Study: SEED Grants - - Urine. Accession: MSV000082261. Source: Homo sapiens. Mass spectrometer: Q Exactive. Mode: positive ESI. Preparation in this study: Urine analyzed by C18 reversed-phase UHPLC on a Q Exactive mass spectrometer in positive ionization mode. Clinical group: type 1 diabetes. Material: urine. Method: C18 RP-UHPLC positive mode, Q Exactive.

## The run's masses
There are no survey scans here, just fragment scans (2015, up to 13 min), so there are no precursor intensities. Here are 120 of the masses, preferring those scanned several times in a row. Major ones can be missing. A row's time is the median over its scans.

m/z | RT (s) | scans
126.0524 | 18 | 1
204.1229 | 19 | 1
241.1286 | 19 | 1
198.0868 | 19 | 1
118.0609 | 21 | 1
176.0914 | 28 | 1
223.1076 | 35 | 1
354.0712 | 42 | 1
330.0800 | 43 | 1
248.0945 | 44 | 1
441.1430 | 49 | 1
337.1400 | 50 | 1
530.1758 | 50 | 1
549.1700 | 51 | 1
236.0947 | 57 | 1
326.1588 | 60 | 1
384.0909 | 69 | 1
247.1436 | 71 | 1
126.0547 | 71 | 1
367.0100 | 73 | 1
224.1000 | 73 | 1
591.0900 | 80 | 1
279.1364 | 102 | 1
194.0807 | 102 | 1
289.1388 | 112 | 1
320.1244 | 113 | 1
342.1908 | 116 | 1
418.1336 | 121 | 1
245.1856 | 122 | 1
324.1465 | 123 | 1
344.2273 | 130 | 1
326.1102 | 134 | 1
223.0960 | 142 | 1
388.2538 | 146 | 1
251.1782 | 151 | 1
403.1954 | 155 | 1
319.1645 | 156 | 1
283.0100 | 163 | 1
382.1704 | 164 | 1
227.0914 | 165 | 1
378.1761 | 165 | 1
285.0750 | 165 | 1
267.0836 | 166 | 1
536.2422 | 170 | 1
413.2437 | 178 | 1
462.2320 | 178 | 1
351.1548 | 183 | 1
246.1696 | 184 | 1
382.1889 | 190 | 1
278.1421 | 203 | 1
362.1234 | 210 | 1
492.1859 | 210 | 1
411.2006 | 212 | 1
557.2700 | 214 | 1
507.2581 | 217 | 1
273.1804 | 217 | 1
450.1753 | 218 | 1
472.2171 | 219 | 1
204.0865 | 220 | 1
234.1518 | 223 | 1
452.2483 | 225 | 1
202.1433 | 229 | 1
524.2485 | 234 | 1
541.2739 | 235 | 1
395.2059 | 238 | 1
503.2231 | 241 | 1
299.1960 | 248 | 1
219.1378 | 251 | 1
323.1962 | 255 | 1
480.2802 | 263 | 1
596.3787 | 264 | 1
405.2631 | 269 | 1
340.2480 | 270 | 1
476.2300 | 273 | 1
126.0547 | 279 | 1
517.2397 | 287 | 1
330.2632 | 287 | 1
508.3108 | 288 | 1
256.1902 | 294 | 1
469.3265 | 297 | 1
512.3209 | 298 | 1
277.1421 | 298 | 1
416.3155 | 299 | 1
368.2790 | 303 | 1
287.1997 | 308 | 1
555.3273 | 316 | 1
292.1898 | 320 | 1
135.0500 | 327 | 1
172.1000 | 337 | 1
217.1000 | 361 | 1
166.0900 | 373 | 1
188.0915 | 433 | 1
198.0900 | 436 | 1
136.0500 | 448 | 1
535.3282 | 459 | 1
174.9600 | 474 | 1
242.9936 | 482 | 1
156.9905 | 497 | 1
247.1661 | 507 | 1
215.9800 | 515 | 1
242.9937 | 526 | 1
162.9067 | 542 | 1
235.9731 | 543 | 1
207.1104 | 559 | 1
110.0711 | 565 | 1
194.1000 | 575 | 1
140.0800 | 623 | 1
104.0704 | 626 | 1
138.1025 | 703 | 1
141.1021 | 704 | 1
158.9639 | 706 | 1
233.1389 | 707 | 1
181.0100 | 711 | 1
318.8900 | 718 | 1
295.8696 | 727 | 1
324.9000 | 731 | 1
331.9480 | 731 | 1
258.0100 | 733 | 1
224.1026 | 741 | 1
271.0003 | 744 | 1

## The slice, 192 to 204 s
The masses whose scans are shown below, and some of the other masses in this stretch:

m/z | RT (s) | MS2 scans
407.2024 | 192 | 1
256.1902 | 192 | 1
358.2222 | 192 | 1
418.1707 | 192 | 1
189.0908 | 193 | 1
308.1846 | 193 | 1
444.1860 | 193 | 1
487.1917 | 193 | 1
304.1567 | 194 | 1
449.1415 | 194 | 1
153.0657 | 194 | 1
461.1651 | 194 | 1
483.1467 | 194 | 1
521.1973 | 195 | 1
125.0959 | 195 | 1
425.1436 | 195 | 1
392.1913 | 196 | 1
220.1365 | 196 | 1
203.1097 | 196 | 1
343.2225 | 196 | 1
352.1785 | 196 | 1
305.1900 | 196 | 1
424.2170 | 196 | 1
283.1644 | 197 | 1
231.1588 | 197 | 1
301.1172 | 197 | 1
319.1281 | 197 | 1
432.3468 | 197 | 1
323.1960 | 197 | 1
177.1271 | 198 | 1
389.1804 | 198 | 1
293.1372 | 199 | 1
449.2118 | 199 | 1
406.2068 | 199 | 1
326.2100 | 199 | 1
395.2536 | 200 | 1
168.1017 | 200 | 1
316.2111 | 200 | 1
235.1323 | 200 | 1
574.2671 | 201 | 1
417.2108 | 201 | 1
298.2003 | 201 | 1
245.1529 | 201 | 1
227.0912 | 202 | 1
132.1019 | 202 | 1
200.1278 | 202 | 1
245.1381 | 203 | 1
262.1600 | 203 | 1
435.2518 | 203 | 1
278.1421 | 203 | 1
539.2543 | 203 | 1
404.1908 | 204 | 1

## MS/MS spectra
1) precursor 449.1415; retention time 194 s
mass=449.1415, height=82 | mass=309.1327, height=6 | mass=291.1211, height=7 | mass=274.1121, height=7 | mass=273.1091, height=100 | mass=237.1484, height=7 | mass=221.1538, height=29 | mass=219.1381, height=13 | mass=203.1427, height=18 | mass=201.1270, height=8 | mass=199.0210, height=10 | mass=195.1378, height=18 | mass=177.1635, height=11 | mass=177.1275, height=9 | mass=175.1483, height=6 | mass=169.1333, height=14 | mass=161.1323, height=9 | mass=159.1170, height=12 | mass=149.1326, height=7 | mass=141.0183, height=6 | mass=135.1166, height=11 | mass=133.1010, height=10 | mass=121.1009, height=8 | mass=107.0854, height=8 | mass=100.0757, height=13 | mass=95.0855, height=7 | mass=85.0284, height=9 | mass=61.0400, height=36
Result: Mass differences fit C6H8O6 to 273.1091. C20H26NaO10+; most likely C20H26O10 as [M+Na]+. No structure assigned. A better scan would help confirm this.

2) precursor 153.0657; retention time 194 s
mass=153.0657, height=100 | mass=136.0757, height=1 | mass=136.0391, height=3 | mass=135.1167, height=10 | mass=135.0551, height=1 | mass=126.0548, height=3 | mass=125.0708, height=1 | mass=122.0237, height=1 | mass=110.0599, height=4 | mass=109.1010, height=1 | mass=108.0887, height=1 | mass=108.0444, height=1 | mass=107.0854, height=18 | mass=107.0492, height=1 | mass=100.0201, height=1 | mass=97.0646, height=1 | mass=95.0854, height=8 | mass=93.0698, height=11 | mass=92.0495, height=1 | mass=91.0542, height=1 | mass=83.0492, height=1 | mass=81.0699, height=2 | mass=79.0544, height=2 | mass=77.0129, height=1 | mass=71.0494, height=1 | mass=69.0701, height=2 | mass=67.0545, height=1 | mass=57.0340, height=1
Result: Mass differences fit NH3 to 136.0391, HCN to 126.0548, HNCO to 110.0599. Fragments: 136.0391 C7H6NO2+, 126.0548 C6H8NO2+, 110.0599 C6H8NO+, 69.0701 C5H9+. The ion is C7H9N2O2+.

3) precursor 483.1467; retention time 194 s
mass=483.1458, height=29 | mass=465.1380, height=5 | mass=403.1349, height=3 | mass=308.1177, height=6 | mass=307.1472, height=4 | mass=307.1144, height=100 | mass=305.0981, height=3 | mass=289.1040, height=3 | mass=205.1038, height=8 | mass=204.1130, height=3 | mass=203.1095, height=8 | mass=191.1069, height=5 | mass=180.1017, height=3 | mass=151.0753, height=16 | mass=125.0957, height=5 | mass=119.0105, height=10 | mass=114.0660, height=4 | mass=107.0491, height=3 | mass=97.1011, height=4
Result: Mass differences fit C6H8O6 to 307.1144. C20H28NaO12+; most likely C20H28O12 as [M+Na]+. No structure assigned.

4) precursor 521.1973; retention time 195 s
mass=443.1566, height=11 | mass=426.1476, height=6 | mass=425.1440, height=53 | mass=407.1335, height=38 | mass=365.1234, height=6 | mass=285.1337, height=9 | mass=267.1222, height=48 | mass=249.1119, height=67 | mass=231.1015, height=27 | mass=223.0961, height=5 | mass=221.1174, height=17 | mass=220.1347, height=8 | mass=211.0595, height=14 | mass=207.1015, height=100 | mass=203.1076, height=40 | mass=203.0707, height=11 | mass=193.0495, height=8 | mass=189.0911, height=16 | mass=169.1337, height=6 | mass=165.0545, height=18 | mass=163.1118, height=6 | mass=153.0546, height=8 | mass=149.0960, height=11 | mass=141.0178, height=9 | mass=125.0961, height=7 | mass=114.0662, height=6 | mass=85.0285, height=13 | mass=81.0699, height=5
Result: Fragments with one fitting formula: 169.1337 C9H17N2O+, 153.0546 C8H9O3+, 149.0960 C10H13O+, 125.0961 C8H13O+, 85.0285 C4H5O2+.

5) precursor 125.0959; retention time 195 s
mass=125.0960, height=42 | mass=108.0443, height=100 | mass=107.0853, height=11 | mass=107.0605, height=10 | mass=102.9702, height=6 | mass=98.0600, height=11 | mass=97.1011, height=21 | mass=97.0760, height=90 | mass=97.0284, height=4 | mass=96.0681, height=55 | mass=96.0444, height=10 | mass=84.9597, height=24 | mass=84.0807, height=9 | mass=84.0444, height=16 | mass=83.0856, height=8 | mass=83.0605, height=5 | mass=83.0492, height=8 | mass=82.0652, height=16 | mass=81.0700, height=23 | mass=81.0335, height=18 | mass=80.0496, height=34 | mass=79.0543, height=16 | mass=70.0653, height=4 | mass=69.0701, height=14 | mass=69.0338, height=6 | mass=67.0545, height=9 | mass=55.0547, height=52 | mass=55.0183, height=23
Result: Mass differences fit H2O to 107.0853, CO to 97.1011, C2H6O to 79.0543. Assigned ions: 55.0547 C4H7+, 55.0183 C3H3O+. The ion is C8H13O+.

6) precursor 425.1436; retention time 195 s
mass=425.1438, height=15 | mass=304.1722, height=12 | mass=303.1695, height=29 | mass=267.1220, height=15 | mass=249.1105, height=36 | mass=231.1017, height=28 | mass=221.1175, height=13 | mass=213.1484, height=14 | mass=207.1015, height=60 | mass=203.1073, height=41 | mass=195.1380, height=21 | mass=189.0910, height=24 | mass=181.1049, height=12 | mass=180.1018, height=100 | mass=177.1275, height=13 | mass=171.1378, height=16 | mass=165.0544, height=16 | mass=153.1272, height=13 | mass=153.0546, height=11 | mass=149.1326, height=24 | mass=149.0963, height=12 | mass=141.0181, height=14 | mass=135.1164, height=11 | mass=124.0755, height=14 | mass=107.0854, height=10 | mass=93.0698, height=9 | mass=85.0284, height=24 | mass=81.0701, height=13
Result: Ion formula probably C20H25O10+.

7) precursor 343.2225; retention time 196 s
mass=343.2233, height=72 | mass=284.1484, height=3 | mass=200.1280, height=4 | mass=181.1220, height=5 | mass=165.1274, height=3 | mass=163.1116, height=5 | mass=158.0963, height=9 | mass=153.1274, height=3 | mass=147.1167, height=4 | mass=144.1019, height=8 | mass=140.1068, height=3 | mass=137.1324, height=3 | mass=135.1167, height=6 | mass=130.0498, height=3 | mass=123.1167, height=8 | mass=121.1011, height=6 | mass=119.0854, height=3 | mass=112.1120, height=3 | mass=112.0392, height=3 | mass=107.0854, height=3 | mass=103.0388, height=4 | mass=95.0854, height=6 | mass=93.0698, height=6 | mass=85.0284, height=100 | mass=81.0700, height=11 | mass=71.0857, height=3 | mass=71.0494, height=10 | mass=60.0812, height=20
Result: C17H31N2O5+; most likely C17H30N2O5 as [M+H]+. No structure assigned.
Possible structures for C17H30N2O5 [M+H]+ (probability):
CCCCCC1=NOC(CC(=O)OC(CC(=O)[O-])C[N+](C)(C)C)C1 (in silico), p=0.15
not listed, p=0.85

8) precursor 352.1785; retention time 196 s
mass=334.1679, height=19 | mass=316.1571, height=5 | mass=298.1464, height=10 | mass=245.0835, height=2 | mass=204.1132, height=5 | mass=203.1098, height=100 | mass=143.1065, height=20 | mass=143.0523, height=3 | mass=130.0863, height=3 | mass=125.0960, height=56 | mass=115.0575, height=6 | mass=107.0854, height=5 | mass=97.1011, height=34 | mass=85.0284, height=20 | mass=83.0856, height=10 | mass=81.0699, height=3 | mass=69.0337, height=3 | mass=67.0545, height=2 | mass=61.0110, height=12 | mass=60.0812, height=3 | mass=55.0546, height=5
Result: Fragments: 334.1679 C15H28NO5S+, 203.1098 C10H19O2S+, 143.1065 C8H15O2+, 125.0960 C8H13O+, 97.1011 C7H13+, 85.0284 C4H5O2+. C15H30NO6S+ fits the precursor's mass; [M+H]+ of C15H29NO6S. Structure not assigned.

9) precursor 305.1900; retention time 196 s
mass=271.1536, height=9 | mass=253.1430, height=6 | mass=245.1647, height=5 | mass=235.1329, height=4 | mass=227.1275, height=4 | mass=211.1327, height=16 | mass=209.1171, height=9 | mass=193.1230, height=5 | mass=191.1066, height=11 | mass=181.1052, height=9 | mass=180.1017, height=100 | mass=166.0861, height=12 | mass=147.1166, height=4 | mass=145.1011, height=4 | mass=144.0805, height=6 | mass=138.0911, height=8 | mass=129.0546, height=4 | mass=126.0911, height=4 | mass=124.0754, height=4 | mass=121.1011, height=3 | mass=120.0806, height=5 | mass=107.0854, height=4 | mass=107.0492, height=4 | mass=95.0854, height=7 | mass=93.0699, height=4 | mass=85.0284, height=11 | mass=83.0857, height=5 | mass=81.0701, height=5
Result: Fragments with one fitting formula: 95.0854 C7H11+, 85.0284 C4H5O2+, 83.0857 C6H11+.

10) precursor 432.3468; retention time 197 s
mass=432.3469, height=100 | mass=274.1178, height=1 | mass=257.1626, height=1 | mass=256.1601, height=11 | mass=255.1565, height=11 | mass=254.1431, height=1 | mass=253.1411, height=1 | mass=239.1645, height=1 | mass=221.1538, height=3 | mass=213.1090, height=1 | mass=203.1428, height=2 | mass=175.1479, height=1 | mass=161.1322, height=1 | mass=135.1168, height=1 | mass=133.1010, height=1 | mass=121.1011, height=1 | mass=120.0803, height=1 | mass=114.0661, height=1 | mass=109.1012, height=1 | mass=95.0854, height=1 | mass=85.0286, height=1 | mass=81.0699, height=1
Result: Fragments with one fitting formula: 161.1322 C12H17+, 133.1010 C10H13+, 114.0661 C4H8N3O+, 95.0854 C7H11+, 81.0699 C6H9+.

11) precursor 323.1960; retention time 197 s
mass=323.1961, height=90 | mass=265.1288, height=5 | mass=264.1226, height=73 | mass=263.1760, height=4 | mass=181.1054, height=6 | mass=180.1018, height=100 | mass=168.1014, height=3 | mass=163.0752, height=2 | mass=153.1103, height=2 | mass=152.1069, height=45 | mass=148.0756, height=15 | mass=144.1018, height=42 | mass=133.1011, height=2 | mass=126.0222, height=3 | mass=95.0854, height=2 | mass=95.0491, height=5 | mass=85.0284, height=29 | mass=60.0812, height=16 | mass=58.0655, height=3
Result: Mass differences fit C3H9N to 264.1226. C17H27N2O4+; most likely C17H26N2O4 as [M+H]+. No structure assigned.
Possible structures for C17H26N2O4 [M+H]+ (probability):
CCCCc1ccc(C(=O)OC(CC(=O)[O-])C[N+](C)(C)C)nc1 (in silico), p=0.17
not listed, p=0.83

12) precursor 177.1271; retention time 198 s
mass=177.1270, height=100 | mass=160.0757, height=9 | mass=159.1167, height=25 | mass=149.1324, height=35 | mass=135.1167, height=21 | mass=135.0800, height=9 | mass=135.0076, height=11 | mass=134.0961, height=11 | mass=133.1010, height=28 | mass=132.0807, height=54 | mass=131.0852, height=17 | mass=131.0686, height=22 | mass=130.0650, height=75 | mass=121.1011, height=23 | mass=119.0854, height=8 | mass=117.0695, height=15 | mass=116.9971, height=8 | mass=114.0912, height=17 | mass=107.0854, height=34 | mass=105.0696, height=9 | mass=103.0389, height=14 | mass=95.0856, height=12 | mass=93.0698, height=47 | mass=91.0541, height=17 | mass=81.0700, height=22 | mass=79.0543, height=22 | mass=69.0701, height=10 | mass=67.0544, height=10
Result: Mass differences fit H2O to 159.1167, CO to 149.1324, C2H2O to 135.1167, C2H6O to 131.0852. The ion is C12H17O+.

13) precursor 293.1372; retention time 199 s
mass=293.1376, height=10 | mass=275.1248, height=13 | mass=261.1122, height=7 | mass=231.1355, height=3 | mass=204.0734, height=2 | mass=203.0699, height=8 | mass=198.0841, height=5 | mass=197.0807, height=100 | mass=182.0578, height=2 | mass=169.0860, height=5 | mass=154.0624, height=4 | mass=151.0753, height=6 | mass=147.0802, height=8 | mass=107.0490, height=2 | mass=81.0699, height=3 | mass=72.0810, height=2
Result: Ion formula probably C16H21O5+. A better scan would help confirm this.

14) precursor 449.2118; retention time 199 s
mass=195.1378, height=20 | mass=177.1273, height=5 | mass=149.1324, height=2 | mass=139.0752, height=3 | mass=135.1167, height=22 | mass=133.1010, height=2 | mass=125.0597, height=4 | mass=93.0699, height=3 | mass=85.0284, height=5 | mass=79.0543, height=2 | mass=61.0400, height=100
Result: Ion formula probably C19H33N2O10+. This ion alone may not settle the call.

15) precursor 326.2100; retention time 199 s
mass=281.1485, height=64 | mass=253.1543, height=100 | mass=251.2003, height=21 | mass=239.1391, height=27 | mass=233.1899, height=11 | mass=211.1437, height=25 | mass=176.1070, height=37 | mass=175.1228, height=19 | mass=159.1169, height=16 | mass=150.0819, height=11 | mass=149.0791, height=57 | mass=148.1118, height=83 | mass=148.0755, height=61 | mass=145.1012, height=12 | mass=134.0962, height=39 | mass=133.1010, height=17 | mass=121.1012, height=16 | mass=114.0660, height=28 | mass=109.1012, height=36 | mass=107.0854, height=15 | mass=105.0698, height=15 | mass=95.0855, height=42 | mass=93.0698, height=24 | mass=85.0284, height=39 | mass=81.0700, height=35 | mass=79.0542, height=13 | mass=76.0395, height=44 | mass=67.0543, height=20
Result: Fragments with one fitting formula: 148.1118 C10H14N+, 134.0962 C9H12N+, 95.0855 C7H11+, 85.0284 C4H5O2+, 76.0395 C2H6NO2+.

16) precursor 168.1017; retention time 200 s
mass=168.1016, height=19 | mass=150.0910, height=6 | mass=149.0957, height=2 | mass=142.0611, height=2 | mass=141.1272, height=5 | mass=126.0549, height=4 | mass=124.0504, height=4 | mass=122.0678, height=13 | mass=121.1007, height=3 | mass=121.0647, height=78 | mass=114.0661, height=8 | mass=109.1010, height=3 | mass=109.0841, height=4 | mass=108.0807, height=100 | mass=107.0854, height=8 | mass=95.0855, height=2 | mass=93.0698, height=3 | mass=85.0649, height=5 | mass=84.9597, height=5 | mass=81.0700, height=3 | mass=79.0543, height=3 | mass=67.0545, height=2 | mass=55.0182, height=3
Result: Assigned ions: 121.0647 C8H9O+, 108.0807 C7H10N+, 107.0854 C8H11+. The ion is C9H14NO2+.

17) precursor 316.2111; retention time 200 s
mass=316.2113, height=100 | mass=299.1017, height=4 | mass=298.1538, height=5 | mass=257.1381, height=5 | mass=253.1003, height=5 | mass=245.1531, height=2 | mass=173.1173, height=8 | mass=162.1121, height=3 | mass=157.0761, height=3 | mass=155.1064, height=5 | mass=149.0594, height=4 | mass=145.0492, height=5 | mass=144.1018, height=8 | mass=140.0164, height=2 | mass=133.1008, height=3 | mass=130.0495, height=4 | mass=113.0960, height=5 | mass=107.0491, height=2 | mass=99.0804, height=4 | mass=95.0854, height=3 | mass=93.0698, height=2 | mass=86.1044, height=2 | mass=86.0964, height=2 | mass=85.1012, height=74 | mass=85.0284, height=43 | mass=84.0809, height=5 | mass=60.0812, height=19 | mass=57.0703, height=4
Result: Assigned product ions: 144.1018 C7H14NO2+, 85.1012 C6H13+, 85.0284 C4H5O2+, 60.0812 C3H10N+. [M+H]+ of CAR 9:1;O, C16H29NO5 (rule-based lipid annotation).

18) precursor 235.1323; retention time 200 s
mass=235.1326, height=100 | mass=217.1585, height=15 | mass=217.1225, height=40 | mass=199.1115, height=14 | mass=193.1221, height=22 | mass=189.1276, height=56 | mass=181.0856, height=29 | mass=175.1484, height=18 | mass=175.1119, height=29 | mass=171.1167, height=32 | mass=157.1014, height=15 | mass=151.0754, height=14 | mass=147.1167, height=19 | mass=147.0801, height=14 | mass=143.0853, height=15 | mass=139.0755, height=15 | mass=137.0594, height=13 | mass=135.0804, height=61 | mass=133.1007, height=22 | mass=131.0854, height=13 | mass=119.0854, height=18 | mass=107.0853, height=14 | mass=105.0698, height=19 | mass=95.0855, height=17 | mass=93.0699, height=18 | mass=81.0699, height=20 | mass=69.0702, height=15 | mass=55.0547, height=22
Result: The ion is C14H19O3+.

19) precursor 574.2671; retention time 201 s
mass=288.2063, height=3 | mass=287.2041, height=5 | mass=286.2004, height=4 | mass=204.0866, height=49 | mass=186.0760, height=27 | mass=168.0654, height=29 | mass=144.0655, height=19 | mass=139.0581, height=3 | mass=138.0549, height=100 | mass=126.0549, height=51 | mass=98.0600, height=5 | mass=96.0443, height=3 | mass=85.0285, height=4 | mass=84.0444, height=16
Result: Ion formula probably C27H44NO10S+.

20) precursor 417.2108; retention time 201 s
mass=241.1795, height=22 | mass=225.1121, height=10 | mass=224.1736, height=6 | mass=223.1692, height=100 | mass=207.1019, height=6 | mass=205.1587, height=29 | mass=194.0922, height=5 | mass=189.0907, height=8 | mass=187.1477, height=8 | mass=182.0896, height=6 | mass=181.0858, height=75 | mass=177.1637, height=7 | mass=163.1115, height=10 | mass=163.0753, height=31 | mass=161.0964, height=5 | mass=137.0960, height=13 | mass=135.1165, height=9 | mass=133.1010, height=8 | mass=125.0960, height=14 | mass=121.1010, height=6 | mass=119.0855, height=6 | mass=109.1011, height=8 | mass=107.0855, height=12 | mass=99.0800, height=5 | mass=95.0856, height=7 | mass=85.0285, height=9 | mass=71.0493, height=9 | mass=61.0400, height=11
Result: Mass differences fit C6H8O6 to 241.1795. Peaks explained: 241.1795 C14H25O3+, 223.1692 C14H23O2+, 205.1587 C14H21O+, 181.0858 C10H13O3+, 163.0753 C10H11O2+, 125.0960 C8H13O+. C20H33O9+; most likely C20H32O9 as [M+H]+. No structure assigned.

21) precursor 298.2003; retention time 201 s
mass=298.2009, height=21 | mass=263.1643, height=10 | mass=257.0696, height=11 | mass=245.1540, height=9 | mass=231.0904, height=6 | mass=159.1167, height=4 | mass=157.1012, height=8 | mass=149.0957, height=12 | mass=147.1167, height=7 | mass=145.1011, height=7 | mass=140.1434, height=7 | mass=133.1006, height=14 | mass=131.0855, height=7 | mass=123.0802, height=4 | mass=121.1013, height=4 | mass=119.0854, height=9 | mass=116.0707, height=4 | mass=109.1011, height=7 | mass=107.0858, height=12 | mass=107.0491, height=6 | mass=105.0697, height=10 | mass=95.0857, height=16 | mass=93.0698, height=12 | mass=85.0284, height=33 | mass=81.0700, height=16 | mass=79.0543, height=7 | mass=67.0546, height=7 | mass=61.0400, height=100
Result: Comes out with scan 17, and together they fit one molecule, C16H29NO5, as [M+H]+ there and [M+H-H2O]+ here. The ion is then C16H28NO4+.

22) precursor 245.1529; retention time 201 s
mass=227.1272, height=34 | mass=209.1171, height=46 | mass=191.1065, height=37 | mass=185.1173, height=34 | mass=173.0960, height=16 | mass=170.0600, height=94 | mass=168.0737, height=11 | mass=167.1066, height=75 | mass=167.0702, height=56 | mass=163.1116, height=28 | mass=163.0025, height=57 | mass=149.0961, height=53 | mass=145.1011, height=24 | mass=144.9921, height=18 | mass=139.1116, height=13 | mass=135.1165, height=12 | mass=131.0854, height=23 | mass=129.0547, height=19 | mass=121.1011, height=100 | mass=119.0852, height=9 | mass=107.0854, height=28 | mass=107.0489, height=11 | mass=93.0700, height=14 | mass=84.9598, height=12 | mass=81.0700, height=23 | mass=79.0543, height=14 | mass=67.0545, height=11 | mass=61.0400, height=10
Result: The ion is C16H21O2+. This ion alone may not settle the call.

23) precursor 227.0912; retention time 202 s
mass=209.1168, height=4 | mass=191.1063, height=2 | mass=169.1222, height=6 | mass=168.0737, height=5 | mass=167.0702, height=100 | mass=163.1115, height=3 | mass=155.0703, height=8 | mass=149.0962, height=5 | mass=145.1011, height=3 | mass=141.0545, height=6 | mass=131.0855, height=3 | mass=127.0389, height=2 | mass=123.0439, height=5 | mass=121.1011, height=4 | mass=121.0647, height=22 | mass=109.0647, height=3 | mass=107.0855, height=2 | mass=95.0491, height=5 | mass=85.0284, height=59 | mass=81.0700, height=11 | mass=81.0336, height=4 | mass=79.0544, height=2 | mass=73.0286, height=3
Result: Mass differences fit C2H4O2 to 167.0702. Assigned product ions: 167.0702 C9H11O3+, 155.0703 C8H11O3+, 141.0545 C7H9O3+, 121.0647 C8H9O+, 85.0284 C4H5O2+, 81.0700 C6H9+. C11H15O5+; most likely C11H14O5 as [M+H]+. No structure assigned.

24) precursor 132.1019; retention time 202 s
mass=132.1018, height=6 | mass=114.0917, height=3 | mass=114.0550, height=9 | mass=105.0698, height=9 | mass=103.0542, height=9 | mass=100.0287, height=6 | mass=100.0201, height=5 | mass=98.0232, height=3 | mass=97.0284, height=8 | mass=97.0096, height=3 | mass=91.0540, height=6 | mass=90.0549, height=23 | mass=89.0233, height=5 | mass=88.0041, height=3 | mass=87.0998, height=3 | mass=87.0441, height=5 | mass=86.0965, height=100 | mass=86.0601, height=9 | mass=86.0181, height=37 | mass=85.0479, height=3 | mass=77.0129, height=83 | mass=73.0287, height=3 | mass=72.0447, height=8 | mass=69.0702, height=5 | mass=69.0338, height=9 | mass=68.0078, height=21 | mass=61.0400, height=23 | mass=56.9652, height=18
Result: Mass differences fit C3H6 to 90.0549, CH2O2 to 86.0965. C6H14NO2+; most likely C6H13NO2 as [M+H]+. No structure assigned. Much of the strong signal is not assigned to this ion.

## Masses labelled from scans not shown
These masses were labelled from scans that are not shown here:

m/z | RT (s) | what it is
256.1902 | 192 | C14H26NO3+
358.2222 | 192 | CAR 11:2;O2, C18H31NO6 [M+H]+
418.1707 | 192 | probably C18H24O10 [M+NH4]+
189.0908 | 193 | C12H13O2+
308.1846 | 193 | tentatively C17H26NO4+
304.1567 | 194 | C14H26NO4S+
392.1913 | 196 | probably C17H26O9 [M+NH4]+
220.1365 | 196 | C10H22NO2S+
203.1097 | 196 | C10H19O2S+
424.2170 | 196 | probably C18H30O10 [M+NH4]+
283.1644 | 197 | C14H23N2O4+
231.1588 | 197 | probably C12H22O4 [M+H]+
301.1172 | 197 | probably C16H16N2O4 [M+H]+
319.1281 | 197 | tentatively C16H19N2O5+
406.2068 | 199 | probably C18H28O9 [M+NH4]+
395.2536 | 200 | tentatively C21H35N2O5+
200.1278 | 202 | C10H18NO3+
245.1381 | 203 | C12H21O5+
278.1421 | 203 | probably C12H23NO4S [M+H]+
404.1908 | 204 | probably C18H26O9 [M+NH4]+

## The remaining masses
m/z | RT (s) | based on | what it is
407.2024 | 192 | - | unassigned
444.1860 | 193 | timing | probably [M+NH4]+ of the molecule that gives 449.1415 (C20H26O10)
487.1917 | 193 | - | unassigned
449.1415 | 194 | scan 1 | probably C20H26O10 [M+Na]+
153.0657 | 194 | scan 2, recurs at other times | probably C7H9N2O2+ (perhaps background, or a peak's tail)
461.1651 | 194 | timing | probably [M+H]+ of the molecule that gives 483.1467 (C20H28O12)
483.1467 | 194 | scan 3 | probably C20H28O12 [M+Na]+
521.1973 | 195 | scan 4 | unassigned
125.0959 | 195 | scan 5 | probably C8H13O+
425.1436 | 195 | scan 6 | tentatively C20H25O10+
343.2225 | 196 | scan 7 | probably C17H30N2O5 [M+H]+
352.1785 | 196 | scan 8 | probably C15H29NO6S [M+H]+
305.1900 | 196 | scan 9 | unassigned
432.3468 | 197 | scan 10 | unassigned
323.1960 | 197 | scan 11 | probably C17H26N2O4 [M+H]+
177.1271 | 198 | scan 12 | C12H17O+
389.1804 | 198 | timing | probably [M+H-H2O]+ of the molecule that gives 424.2170 (C18H30O10)
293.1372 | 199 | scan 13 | tentatively C16H21O5+
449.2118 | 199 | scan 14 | tentatively C19H33N2O10+
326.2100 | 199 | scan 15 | unassigned
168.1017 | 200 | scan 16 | C9H14NO2+
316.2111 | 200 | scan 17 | CAR 9:1;O, C16H29NO5 [M+H]+
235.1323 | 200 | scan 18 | C14H19O3+
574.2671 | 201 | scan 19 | tentatively C27H44NO10S+
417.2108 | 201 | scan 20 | probably C20H32O9 [M+H]+
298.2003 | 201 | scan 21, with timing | probably [M+H-H2O]+ of the molecule that gives 316.2111 (CAR 9:1;O)
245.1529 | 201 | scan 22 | probably C16H21O2+
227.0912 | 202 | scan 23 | probably C11H14O5 [M+H]+
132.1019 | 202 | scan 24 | probably C6H13NO2 [M+H]+ (the spectrum may be mixed)
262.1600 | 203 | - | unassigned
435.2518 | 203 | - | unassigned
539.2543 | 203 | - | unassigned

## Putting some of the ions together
- At 194 s, 2 masses probably come from one molecule, C20H26O10: 449.1415 [M+Na]+ and 444.1860 [M+NH4]+.
- At 194 s, 2 masses probably come from one molecule, C20H28O12: 483.1467 [M+Na]+ and 461.1651 [M+H]+.
- At 196 s, 2 masses probably come from one molecule, C18H30O10: 424.2170 [M+NH4]+ and 389.1804 [M+H-H2O]+.
- At 200 s, 2 masses probably come from one molecule, CAR 9:1;O (C16H29NO5): 316.2111 [M+H]+ and 298.2003 [M+H-H2O]+.